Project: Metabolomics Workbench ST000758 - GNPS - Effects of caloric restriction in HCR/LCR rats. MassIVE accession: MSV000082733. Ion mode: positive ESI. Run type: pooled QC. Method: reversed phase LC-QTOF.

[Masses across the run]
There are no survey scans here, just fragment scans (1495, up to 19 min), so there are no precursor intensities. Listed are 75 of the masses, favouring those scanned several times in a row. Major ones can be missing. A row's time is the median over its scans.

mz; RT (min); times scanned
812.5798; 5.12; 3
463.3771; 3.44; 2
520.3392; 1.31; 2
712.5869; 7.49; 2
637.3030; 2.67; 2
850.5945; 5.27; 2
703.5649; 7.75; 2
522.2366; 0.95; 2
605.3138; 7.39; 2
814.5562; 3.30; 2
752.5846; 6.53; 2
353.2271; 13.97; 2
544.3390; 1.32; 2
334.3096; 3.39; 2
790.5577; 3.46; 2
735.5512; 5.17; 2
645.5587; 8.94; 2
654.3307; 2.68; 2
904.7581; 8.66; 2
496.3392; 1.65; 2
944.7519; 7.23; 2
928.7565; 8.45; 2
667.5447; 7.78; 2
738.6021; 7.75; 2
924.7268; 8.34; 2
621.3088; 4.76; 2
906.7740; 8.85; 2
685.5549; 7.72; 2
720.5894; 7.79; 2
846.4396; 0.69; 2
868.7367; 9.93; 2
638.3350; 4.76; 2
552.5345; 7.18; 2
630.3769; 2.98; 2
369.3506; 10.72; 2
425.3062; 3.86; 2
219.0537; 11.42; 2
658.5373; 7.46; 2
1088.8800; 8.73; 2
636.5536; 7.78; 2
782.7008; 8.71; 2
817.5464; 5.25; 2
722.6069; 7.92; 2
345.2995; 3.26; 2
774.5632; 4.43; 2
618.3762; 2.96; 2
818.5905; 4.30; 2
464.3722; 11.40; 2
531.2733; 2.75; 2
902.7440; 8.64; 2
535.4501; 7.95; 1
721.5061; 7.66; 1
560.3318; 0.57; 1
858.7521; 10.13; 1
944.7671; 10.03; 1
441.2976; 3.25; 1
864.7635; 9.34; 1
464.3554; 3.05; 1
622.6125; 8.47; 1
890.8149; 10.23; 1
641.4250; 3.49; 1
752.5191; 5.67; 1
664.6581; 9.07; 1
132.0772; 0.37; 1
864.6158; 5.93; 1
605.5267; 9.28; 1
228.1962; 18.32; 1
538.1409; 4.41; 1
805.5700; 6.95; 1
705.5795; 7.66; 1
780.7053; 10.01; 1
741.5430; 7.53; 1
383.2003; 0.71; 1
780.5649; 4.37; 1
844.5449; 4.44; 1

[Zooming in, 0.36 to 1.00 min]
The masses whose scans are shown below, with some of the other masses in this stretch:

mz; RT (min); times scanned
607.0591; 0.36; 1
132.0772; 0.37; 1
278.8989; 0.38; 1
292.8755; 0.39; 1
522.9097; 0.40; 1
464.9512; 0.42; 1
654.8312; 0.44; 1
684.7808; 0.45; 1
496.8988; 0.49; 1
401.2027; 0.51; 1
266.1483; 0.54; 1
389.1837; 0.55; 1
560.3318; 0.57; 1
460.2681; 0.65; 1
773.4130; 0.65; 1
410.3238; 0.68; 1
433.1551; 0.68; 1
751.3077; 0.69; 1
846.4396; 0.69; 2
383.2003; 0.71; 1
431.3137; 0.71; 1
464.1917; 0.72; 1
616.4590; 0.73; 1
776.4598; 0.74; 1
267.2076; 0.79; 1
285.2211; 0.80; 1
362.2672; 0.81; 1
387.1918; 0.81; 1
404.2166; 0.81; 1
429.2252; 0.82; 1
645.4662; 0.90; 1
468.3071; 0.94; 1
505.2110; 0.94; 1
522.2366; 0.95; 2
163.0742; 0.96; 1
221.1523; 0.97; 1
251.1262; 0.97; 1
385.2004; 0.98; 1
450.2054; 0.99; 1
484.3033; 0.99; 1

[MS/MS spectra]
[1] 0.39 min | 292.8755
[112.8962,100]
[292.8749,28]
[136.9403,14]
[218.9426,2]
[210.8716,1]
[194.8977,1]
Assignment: Likely salt cluster ion: C2H6O6ClPNaK2+.

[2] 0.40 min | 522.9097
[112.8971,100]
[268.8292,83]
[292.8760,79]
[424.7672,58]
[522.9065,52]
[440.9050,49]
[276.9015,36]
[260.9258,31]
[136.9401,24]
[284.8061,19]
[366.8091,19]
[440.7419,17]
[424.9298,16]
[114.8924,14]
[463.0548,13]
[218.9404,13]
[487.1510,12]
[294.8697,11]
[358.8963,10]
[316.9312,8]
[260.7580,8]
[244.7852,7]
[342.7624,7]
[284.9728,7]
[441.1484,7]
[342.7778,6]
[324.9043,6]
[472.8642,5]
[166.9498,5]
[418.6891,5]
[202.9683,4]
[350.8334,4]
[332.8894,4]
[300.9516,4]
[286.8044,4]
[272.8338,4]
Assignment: Reads as inorganic or metal-containing ion.

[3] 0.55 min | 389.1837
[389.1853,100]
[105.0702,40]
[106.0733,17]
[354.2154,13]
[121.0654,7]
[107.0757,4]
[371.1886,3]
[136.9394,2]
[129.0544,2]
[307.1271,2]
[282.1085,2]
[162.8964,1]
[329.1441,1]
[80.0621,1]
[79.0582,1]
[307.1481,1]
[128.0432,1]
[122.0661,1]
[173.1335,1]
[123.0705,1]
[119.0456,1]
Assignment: Low-mass fragments fit 121.0654 C8H9O+, 105.0702 C8H9+.

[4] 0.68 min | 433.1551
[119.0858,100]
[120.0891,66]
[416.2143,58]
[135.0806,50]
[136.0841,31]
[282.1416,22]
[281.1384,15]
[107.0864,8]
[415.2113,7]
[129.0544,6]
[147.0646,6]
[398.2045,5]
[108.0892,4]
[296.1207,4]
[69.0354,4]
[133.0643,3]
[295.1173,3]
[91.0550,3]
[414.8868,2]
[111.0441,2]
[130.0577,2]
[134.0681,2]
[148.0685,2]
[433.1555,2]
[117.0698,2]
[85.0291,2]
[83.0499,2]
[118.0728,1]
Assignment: Low-mass fragments fit 119.0858 C9H11+, 107.0864 C8H11+.

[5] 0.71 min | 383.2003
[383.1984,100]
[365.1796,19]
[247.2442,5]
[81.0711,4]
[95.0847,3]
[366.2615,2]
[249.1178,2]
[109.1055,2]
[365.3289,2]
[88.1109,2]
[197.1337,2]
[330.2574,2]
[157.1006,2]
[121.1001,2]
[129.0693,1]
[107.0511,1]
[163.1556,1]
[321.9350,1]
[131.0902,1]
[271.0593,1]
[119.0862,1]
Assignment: Low-mass fragments fit 163.1556 C6H19N4O+, 157.1006 C12H13+, 129.0693 C10H9+, 119.0862 C9H11+.

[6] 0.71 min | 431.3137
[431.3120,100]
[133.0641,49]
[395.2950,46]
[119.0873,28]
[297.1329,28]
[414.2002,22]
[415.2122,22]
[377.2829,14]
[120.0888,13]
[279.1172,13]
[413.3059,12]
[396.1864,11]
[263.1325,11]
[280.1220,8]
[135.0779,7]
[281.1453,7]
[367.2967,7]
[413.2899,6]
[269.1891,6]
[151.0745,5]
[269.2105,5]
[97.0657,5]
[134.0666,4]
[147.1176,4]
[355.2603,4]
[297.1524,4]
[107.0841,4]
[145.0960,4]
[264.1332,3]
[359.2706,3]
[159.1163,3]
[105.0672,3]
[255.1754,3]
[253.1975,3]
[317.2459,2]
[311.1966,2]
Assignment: Losses from the precursor: H2O to 413.3059, 2 H2O to 395.2950, 3 H2O to 377.2829. Low-mass fragments fit 159.1163 C12H15+, 147.1176 C11H15+, 97.0657 C6H9O+.

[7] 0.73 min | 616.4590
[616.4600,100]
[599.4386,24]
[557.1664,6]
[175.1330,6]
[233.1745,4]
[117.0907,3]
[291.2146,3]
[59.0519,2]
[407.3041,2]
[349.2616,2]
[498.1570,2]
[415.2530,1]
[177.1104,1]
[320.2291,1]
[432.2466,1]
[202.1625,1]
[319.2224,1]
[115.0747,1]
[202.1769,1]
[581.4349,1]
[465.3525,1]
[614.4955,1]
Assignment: Tentatively PPG (10), CC(O)COC(C)COC(C)COC(C)COC(C)COC(C)COC(C)COC(C)COC(C)COC(C)CO or a related isomer (C30H62O11, [M+NH4]+). A better scan would help confirm this.
Chance of each structure for C30H62O11 [M+NH4]+: PPG (10), CC(O)COC(C)COC(C)COC(C)COC(C)COC(C)COC(C)COC(C)COC(C)COC(C)CO: 0.41 | CC(O)COC(C)COC(C)COC(C)COC(C)COCC(C)OCC(C)OCC(C)OCC(C)OCC(C)O: 0.04 | none of these: 0.55

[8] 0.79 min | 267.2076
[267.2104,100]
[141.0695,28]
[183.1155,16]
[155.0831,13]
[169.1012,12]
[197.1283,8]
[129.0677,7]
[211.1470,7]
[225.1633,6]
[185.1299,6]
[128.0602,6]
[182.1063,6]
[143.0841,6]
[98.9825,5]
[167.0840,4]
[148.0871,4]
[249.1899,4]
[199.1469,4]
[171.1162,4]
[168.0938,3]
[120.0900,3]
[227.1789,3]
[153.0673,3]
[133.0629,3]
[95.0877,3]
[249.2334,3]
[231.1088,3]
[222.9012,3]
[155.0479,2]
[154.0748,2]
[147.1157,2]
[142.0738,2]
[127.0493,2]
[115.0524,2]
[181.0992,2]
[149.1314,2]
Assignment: Losses from the precursor: C4H8 to 211.1470, C5H8 to 199.1469. Fragments: 225.1633 C17H21+, 171.1162 C13H15+, 169.1012 C13H13+, 141.0695 C11H9+. Best ion formula, uncertain: C20H27+.

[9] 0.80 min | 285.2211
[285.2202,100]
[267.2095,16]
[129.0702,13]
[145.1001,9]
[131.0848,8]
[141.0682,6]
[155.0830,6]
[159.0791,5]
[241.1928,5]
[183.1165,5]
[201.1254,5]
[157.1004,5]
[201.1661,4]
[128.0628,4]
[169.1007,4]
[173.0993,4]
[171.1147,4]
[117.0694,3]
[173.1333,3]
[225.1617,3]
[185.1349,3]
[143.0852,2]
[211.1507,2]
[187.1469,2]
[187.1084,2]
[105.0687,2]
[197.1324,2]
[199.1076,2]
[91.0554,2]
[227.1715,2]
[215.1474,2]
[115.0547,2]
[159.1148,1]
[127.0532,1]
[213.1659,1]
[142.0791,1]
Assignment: Best ion formula, uncertain: C20H29O+. A better scan would help confirm this.

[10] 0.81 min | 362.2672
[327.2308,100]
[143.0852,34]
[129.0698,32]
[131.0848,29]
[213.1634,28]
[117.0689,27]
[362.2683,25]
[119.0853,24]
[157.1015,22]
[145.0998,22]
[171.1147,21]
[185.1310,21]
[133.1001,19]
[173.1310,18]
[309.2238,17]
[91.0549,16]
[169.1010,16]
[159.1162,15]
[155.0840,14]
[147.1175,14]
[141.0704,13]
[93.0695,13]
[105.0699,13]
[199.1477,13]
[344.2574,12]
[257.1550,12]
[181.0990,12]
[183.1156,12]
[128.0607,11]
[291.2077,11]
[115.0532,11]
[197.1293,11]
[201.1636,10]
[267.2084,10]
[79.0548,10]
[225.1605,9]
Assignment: Best ion formula, uncertain: C22H36NO3+.

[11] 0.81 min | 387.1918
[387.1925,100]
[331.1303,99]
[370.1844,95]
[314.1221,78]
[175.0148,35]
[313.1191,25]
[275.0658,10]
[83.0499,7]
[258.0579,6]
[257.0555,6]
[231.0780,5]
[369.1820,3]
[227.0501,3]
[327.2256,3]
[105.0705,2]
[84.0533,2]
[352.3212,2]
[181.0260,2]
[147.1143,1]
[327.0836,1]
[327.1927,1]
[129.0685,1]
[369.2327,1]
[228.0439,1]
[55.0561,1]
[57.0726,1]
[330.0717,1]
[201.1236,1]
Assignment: Losses from the precursor: C4H8 to 331.1303. Low-mass fragments fit 83.0499 C5H7O+.

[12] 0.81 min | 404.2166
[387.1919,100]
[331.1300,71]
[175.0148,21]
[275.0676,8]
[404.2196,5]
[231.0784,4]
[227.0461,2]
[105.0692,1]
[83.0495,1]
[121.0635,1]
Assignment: Reads as metal adduct ion.

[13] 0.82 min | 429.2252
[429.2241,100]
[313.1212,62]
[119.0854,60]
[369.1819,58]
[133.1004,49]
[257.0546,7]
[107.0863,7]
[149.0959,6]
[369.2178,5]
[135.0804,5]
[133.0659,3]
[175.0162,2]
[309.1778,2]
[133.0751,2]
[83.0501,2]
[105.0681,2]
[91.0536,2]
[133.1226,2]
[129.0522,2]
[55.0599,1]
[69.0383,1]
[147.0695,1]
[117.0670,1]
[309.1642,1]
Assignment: Low-mass fragments fit 119.0854 C9H11+, 107.0863 C8H11+.

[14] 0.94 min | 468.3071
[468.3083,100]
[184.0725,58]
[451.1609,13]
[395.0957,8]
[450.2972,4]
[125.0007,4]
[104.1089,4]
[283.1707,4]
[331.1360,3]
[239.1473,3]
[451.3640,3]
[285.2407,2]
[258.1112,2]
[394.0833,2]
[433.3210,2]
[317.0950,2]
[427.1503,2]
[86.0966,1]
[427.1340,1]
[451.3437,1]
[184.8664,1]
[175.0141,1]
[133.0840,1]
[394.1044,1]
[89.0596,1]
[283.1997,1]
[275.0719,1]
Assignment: Composition C22H47NO7P+; not identified further. Class: Glycerophospholipids.

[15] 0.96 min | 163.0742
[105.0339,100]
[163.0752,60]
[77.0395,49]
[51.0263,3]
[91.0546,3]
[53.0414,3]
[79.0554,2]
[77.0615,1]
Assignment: Composition C10H11O2+; not identified further.
Chance of each structure: Allyl benzoate, C=CCOC(=O)c1ccccc1 as [M+H]+: 0.32 | Benzoylacetone, CC(=O)CC(=O)c1ccccc1 as [M+H]+: 0.07 | cyclopropyl benzoate, O=C(OC1CC1)c1ccccc1 as [M+H]+: 0.04 | 3-hydroxypropyl benzoate, O=C(OCCCO)c1ccccc1 as [M+H-H2O]+: 0.03 | 2-hydroxypropyl benzoate, CC(O)COC(=O)c1ccccc1 as [M+H-H2O]+: 0.03 | none of these: 0.51

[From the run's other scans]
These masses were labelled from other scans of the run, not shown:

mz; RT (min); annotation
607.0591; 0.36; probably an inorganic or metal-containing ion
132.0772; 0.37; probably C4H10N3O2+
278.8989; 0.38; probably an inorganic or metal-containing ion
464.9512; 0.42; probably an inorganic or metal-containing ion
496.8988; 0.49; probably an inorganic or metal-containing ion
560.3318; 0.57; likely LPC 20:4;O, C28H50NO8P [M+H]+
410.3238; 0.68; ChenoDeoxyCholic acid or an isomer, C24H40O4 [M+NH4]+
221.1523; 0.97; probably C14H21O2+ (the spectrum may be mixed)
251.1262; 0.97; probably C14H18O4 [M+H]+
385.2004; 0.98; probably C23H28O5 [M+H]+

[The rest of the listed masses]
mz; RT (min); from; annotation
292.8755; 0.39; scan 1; probably a salt cluster ion
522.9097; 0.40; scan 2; probably an inorganic or metal-containing ion
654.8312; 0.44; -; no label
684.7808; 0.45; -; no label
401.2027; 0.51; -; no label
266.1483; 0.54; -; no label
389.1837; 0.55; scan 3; no label
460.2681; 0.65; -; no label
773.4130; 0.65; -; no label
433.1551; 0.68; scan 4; no label
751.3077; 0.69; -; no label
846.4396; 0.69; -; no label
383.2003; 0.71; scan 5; no label
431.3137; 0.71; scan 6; no label
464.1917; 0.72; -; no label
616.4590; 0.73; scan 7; tentatively PPG (10) or an isomer, C30H62O11 [M+NH4]+, usually a lab contaminant
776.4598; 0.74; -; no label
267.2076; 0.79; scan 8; tentatively C20H27+
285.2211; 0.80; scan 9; tentatively C20H29O+
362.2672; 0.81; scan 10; tentatively C22H36NO3+
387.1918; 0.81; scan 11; no label
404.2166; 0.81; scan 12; probably a metal adduct ion
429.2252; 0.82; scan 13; no label
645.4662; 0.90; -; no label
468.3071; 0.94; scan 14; C22H47NO7P+
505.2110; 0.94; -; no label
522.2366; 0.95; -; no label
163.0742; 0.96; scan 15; C10H11O2+
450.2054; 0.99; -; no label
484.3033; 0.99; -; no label